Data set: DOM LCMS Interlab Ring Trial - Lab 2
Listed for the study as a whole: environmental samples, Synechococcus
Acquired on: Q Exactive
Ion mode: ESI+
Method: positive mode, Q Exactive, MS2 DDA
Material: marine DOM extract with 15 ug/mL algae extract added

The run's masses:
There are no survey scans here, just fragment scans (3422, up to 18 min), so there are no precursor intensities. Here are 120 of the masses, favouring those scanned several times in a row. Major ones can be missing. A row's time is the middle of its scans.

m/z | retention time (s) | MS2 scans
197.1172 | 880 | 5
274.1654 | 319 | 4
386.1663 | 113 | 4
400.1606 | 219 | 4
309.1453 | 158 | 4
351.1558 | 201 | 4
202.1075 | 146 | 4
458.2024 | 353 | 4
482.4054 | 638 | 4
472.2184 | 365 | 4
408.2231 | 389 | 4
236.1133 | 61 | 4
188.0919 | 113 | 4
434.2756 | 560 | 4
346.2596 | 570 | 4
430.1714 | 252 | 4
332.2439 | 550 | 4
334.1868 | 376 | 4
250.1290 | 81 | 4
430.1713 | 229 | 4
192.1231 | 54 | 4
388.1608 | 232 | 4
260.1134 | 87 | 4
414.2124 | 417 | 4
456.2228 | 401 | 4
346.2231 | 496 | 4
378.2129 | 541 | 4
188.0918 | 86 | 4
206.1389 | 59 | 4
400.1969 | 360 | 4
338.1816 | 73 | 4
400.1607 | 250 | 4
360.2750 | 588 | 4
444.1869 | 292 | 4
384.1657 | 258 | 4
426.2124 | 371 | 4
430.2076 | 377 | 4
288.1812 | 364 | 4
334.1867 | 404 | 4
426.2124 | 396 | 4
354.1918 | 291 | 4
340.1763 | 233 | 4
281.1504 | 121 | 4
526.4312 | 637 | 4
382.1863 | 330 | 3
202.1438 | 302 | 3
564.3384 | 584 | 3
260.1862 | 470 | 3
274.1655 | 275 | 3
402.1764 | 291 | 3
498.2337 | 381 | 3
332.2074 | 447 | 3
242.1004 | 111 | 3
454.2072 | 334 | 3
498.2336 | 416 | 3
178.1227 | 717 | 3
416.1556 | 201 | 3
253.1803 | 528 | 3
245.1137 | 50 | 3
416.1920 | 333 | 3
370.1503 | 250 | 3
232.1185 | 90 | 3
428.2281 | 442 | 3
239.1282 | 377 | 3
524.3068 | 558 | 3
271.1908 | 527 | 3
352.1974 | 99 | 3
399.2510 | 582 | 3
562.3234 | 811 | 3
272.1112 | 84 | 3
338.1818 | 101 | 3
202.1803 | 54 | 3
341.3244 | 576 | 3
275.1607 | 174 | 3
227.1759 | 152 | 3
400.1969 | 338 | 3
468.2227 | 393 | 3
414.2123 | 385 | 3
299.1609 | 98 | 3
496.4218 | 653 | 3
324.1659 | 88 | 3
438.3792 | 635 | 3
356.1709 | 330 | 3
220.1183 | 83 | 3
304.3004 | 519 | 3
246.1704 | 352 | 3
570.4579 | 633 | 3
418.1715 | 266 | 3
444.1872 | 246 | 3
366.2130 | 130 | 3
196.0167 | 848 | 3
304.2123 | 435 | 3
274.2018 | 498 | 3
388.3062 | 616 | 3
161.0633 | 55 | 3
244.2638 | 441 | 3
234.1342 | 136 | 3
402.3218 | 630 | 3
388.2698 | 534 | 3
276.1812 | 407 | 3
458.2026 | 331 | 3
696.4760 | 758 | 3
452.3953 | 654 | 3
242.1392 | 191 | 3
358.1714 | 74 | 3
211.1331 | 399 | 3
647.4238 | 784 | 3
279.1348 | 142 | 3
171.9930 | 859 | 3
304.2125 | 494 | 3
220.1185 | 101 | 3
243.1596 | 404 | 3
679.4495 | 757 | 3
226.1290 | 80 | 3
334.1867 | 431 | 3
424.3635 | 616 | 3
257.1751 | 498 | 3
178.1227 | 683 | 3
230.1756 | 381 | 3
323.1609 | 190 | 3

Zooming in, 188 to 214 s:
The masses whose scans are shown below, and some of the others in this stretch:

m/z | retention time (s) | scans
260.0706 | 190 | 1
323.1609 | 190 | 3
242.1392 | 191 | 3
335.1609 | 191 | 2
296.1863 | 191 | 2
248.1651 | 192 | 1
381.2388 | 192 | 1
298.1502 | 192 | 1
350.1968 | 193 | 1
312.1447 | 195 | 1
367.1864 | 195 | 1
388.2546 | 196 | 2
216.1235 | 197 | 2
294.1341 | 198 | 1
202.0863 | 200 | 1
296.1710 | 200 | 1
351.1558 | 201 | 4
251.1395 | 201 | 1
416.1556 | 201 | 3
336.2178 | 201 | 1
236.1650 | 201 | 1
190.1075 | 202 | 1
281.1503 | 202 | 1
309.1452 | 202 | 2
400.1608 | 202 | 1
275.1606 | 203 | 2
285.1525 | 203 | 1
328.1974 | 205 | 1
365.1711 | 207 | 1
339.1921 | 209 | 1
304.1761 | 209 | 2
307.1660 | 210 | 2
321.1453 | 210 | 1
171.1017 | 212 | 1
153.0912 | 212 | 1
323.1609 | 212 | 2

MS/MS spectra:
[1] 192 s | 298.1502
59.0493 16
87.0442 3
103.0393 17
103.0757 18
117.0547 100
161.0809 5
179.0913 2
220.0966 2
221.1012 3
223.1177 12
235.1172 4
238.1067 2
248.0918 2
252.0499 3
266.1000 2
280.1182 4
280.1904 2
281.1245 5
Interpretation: [M+NH4]+ of C11H20O8; best candidate, uncertain: COC(=O)COCCOCCOCCOCC(=O)O. (p = 0.56). Likely class: Carboxylic acids and derivatives.
Structure candidates for C11H20O8 [M+NH4]+, most likely first: COC(=O)COCCOCCOCCOCC(=O)O (56%); something else (44%)
Peak assignments: 59.0493 C3H7O+; 103.0393 C4H7O3+; 103.0757 C5H11O2+; 117.0547 C5H9O3+; 161.0809 C7H13O4+; 223.1177 C9H19O6+ (C2H5NO2 lost); 235.1172 C10H19O6+ (CH5NO2 lost)

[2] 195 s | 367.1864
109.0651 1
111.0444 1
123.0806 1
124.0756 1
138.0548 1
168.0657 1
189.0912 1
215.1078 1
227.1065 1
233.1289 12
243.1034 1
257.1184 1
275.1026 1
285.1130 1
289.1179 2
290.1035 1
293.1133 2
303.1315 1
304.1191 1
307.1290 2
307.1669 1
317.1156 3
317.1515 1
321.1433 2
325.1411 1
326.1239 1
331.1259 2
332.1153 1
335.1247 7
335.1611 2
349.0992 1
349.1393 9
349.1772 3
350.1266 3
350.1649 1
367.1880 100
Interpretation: Ion formula probably C18H27N2O6+.

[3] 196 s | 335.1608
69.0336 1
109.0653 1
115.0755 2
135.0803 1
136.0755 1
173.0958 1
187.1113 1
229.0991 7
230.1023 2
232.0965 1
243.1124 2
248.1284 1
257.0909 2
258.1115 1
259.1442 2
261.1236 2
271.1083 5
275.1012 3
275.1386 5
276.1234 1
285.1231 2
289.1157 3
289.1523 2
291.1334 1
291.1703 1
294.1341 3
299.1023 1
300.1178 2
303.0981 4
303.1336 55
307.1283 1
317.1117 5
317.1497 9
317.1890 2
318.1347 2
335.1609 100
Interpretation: The ion is C17H23N2O5+. (p = 0.98).
Peak assignments: 243.1124 C14H15N2O2+ (C3H8O3 lost); 271.1083 C15H15N2O3+; 275.1386 C15H19N2O3+ (C2H4O2 lost); 294.1341 C15H20NO5+ (C2H3N lost); 303.1336 C16H19N2O4+ (CH4O lost); 317.1497 C17H21N2O4+ (H2O lost); 335.1609 C17H23N2O5+ (precursor)

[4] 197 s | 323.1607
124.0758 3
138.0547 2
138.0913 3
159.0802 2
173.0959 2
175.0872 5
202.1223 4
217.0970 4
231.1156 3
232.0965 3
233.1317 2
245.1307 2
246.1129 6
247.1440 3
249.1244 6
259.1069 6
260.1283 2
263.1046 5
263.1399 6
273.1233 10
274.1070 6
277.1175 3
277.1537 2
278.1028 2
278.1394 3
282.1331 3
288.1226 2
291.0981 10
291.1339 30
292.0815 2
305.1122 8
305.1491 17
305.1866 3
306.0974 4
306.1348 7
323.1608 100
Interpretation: The ion is C16H23N2O5+. (p = 0.98).
Peak assignments: 124.0758 C7H10NO+; 138.0547 C7H8NO2+; 138.0913 C8H12NO+; 159.0802 C11H11O+; 173.0959 C12H13O+; 175.0872 C10H11N2O+; 202.1223 C13H16NO+; 217.0970 C12H13N2O2+; 232.0965 C13H14NO3+ (C3H9NO2 lost); 246.1129 C14H16NO3+ (C2H7NO2 lost); 247.1440 C14H19N2O2+ (C2H4O3 lost); 249.1244 C13H17N2O3+ (C3H6O2 lost); 259.1069 C14H15N2O3+; 260.1283 C15H18NO3+ (CH5NO2 lost); 263.1399 C14H19N2O3+ (C2H4O2 lost); 273.1233 C15H17N2O3+; 274.1070 C15H16NO4+; 277.1175 C14H17N2O4+ (C2H6O lost); 278.1028 C14H16NO5+ (C2H7N lost); 278.1394 C15H20NO4+ (CH3NO lost); 282.1331 C14H20NO5+ (C2H3N lost); 288.1226 C16H18NO4+ (H2O + NH3 lost); 291.1339 C15H19N2O4+ (CH4O lost); 305.1491 C16H21N2O4+ (H2O lost); 323.1608 C16H23N2O5+ (precursor)

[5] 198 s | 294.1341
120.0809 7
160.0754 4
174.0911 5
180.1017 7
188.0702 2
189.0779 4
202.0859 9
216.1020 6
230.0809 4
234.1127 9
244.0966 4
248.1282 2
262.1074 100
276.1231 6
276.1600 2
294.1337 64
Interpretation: The ion is C15H20NO5+. (p = 1.00).
Peak assignments: 120.0809 C8H10N+; 160.0754 C10H10NO+; 174.0911 C11H12NO+; 180.1017 C10H14NO2+; 202.0859 C12H12NO2+ (C3H8O3 lost); 216.1020 C13H14NO2+ (C2H6O3 lost); 230.0809 C13H12NO3+; 234.1127 C13H16NO3+ (C2H4O2 lost); 262.1074 C14H16NO4+ (CH4O lost); 276.1231 C15H18NO4+ (H2O lost); 294.1337 C15H20NO5+ (precursor)

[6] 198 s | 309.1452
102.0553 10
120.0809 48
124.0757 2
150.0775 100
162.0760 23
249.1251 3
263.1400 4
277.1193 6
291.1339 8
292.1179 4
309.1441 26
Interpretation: Ion formula probably C15H21N2O5+.

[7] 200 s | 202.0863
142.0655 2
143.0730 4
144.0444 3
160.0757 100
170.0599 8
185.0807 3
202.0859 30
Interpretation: The ion is C12H12NO2+. (p = 1.00). Likely class: Indoles and derivatives.
Peak assignments: 160.0757 C10H10NO+ (C2H2O lost); 170.0599 C11H8NO+ (CH4O lost); 202.0859 C12H12NO2+ (precursor)

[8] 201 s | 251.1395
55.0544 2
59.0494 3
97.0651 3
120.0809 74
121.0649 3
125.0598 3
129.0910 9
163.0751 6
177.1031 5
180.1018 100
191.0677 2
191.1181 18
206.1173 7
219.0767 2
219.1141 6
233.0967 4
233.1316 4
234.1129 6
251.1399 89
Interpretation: Tentatively COC(=O)C(Cc1ccccc1)NC(=O)C(C)N or a related isomer (C13H18N2O3, [M+H]+). (p = 0.62).
Peak assignments: 120.0809 C8H10N+; 129.0910 C7H13O2+; 163.0751 C10H11O2+ (C3H8N2O lost); 177.1031 C10H13N2O+ (C3H6O2 lost); 180.1018 C10H14NO2+ (C3H5NO lost); 191.1181 C11H15N2O+ (C2H4O2 lost); 206.1173 C12H16NO2+ (CH3NO lost); 234.1129 C13H16NO3+ (NH3 lost); 251.1399 C13H19N2O3+ (precursor)

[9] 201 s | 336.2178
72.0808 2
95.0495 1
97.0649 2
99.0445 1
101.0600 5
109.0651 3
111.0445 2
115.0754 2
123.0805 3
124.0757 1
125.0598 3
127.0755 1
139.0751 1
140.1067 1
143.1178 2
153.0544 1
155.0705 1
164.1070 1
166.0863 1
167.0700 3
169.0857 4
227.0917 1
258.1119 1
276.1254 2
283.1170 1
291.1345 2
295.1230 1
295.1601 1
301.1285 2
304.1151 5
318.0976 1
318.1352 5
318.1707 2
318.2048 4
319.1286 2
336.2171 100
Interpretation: Ion formula probably C19H30NO4+. Another ion of the same compound would help confirm this. (p = 0.65).
Peak assignments: 72.0808 C4H10N+; 95.0495 C6H7O+; 97.0649 C6H9O+; 99.0445 C5H7O2+; 101.0600 C5H9O2+; 109.0651 C7H9O+; 111.0445 C6H7O2+; 115.0754 C6H11O2+; 124.0757 C7H10NO+; 125.0598 C7H9O2+; 127.0755 C7H11O2+; 139.0751 C8H11O2+; 140.1067 C8H14NO+; 153.0544 C8H9O3+; 155.0705 C8H11O3+; 164.1070 C10H14NO+; 166.0863 C9H12NO2+; 167.0700 C9H11O3+; 169.0857 C9H13O3+; 336.2171 C19H30NO4+ (precursor)

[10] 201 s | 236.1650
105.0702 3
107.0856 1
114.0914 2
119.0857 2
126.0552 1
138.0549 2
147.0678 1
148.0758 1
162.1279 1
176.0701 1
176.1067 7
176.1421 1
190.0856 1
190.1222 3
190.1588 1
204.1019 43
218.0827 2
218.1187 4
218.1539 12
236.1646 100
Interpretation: The ion is C14H22NO2+.

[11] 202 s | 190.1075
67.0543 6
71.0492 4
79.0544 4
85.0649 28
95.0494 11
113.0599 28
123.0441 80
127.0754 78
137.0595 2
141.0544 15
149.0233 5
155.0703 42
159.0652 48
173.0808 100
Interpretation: Ion C8H16NO4+, likely [M+NH4]+ of C8H12O4; structure open. (p = 0.97).
Structure candidates for C8H12O4 [M+NH4]+, most likely first: methyl 5,5-dimethyl-2-oxooxolane-3-carboxylate, COC(=O)C1CC(C)(C)OC1=O (13%); methyl (2R,3R)-2,3-dimethyl-5-oxooxolane-2-carboxylate, COC(=O)C1(C)OC(=O)CC1C (3%); something else (84%)
Peak assignments: 67.0543 C5H7+; 71.0492 C4H7O+; 85.0649 C5H9O+; 95.0494 C6H7O+; 113.0599 C6H9O2+ (C2H7NO2 lost); 123.0441 C7H7O2+; 127.0754 C7H11O2+ (CH5NO2 lost); 141.0544 C7H9O3+; 155.0703 C8H11O3+ (H2O + NH3 lost); 159.0652 C7H11O4+ (CH5N lost); 173.0808 C8H13O4+ (NH3 lost)

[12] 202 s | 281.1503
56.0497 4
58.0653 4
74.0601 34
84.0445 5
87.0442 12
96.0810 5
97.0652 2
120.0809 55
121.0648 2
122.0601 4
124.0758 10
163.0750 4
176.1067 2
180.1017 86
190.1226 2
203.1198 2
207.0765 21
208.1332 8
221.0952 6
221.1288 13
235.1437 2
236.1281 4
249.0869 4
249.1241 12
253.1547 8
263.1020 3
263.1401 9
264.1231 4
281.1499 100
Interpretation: The ion is C14H21N2O4+. (p = 1.00).
Peak assignments: 56.0497 C3H6N+; 58.0653 C3H8N+; 74.0601 C3H8NO+; 84.0445 C4H6NO+; 87.0442 C4H7O2+; 96.0810 C6H10N+; 120.0809 C8H10N+; 122.0601 C7H8NO+; 124.0758 C7H10NO+; 163.0750 C10H11O2+; 180.1017 C10H14NO2+; 207.0765 C10H11N2O3+ (C4H10O lost); 208.1332 C12H18NO2+ (C2H3NO2 lost); 221.1288 C12H17N2O2+ (C2H4O2 lost); 236.1281 C13H18NO3+ (CH3NO lost); 249.1241 C13H17N2O3+ (CH4O lost); 253.1547 C13H21N2O3+ (CO lost); 263.1401 C14H19N2O3+ (H2O lost); 264.1231 C14H18NO4+ (NH3 lost); 281.1499 C14H21N2O4+ (precursor)

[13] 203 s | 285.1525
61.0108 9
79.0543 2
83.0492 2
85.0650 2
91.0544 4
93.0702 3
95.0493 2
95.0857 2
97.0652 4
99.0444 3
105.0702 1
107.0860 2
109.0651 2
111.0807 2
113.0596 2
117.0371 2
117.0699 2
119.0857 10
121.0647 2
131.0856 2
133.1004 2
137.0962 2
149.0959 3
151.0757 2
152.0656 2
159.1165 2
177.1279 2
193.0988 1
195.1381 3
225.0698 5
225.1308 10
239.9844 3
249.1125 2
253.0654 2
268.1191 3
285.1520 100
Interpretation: Ion formula probably C15H25O3S+. (p = 0.88).
Peak assignments: 61.0108 C2H5S+; 79.0543 C6H7+; 83.0492 C5H7O+; 85.0650 C5H9O+; 91.0544 C7H7+; 93.0702 C7H9+; 95.0493 C6H7O+; 95.0857 C7H11+; 97.0652 C6H9O+; 99.0444 C5H7O2+; 105.0702 C8H9+; 107.0860 C8H11+; 109.0651 C7H9O+; 111.0807 C7H11O+; 113.0596 C6H9O2+; 117.0371 C5H9OS+; 117.0699 C9H9+; 119.0857 C9H11+; 121.0647 C8H9O+; 131.0856 C10H11+; 133.1004 C10H13+; 149.0959 C10H13O+; 151.0757 C9H11O2+; 152.0656 C9H12S+•; 159.1165 C12H15+; 177.1279 C12H17O+; 195.1381 C12H19O2+ (C3H6OS lost); 225.1308 C13H21OS+ (C2H4O2 lost); 285.1520 C15H25O3S+ (precursor)

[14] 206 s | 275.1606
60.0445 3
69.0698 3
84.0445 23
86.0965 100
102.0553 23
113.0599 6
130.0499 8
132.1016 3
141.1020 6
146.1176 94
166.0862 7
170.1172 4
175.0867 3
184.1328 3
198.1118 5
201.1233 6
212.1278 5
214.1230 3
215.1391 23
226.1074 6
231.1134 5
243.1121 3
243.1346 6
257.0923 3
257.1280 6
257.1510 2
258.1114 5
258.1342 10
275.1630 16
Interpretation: Level 3: related to the [M+H]+ ion of gamma-Glutamylleucine, CC(C)CC(N=C(O)CCC(N)C(=O)O)C(=O)O, with +CH2 (+14.0157 Da). So [M+H]+ of C12H22N2O5. Treat the relationship as a lead only.
Peak assignments: 84.0445 C4H6NO+; 86.0965 C5H12N+; 102.0553 C4H8NO2+; 130.0499 C5H8NO3+; 132.1016 C6H14NO2+; 146.1176 C7H16NO2+; 170.1172 C9H16NO2+; 184.1328 C10H18NO2+ (C2H5NO3 lost); 198.1118 C10H16NO3+ (C2H7NO2 lost); 212.1278 C11H18NO3+ (CH5NO2 lost); 243.1346 C11H19N2O4+ (CH4O lost); 258.1342 C12H20NO5+ (NH3 lost); 275.1630 C12H23N2O5+ (precursor)

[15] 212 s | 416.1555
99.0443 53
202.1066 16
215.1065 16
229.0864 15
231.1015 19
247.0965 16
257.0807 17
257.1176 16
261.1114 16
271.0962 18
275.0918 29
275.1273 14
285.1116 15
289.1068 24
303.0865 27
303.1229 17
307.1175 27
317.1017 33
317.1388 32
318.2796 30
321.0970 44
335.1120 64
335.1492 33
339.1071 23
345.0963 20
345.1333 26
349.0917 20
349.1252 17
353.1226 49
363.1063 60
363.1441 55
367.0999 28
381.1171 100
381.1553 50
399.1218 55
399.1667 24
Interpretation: Ion C18H26NO10+, likely [M+NH4]+ of C18H22O10; structure open. (p = 0.94).
Peak assignments: 99.0443 C5H7O2+; 202.1066 C9H16NO4+; 215.1065 C14H15O2+; 231.1015 C14H15O3+; 247.0965 C14H15O4+; 257.0807 C15H13O4+; 257.1176 C16H17O3+; 261.1114 C15H17O4+; 271.0962 C16H15O4+; 275.0918 C15H15O5+; 275.1273 C16H19O4+; 285.1116 C17H17O4+; 289.1068 C16H17O5+; 303.0865 C16H15O6+; 303.1229 C17H19O5+; 307.1175 C16H19O6+; 317.1017 C17H17O6+; 321.0970 C16H17O7+; 335.1120 C17H19O7+; 339.1071 C16H19O8+ (C2H7NO2 lost); 345.0963 C18H17O7+; 349.0917 C17H17O8+; 353.1226 C17H21O8+ (CH5NO2 lost); 381.1171 C18H21O9+ (H2O + NH3 lost)

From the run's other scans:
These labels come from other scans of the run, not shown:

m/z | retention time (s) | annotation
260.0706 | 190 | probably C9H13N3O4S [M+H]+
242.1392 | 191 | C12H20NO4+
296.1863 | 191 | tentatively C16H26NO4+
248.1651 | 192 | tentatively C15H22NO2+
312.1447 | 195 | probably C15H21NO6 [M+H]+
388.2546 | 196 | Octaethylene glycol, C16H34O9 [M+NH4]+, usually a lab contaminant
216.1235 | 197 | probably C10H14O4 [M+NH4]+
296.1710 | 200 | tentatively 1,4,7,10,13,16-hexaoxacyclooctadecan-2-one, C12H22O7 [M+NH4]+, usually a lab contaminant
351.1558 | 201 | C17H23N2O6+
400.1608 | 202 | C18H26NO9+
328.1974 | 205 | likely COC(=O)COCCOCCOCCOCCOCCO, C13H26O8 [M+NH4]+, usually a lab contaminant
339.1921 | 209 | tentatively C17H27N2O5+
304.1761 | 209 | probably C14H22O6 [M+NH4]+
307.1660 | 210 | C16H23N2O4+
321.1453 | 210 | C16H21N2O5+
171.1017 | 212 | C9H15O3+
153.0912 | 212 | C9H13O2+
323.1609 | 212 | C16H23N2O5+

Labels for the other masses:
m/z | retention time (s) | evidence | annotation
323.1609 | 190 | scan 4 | C16H23N2O5+
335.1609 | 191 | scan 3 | C17H23N2O5+
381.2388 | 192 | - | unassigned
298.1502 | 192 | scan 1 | tentatively COC(=O)COCCOCCOCCOCC(=O)O, C11H20O8 [M+NH4]+, usually a lab contaminant
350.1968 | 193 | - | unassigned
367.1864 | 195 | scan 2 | tentatively C18H27N2O6+
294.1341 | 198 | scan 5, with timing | probably [M+H-H2O]+ of the molecule that gives 312.1447 (C15H21NO6)
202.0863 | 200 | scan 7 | C12H12NO2+
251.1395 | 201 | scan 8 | tentatively COC(=O)C(Cc1ccccc1)NC(=O)C(C)N or an isomer, C13H18N2O3 [M+H]+
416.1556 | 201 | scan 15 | probably C18H22O10 [M+NH4]+
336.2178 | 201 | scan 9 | tentatively C19H30NO4+
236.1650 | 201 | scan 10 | probably C14H22NO2+
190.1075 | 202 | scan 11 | probably C8H12O4 [M+NH4]+
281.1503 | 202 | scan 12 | C14H21N2O4+
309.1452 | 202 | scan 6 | tentatively C15H21N2O5+
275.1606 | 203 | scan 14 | probably C12H22N2O5 [M+H]+
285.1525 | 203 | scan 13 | tentatively C15H25O3S+
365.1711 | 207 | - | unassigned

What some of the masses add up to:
- At 195 s, 2 masses probably come from one molecule, C15H21NO6: 312.1447 [M+H]+ and 294.1341 [M+H-H2O]+.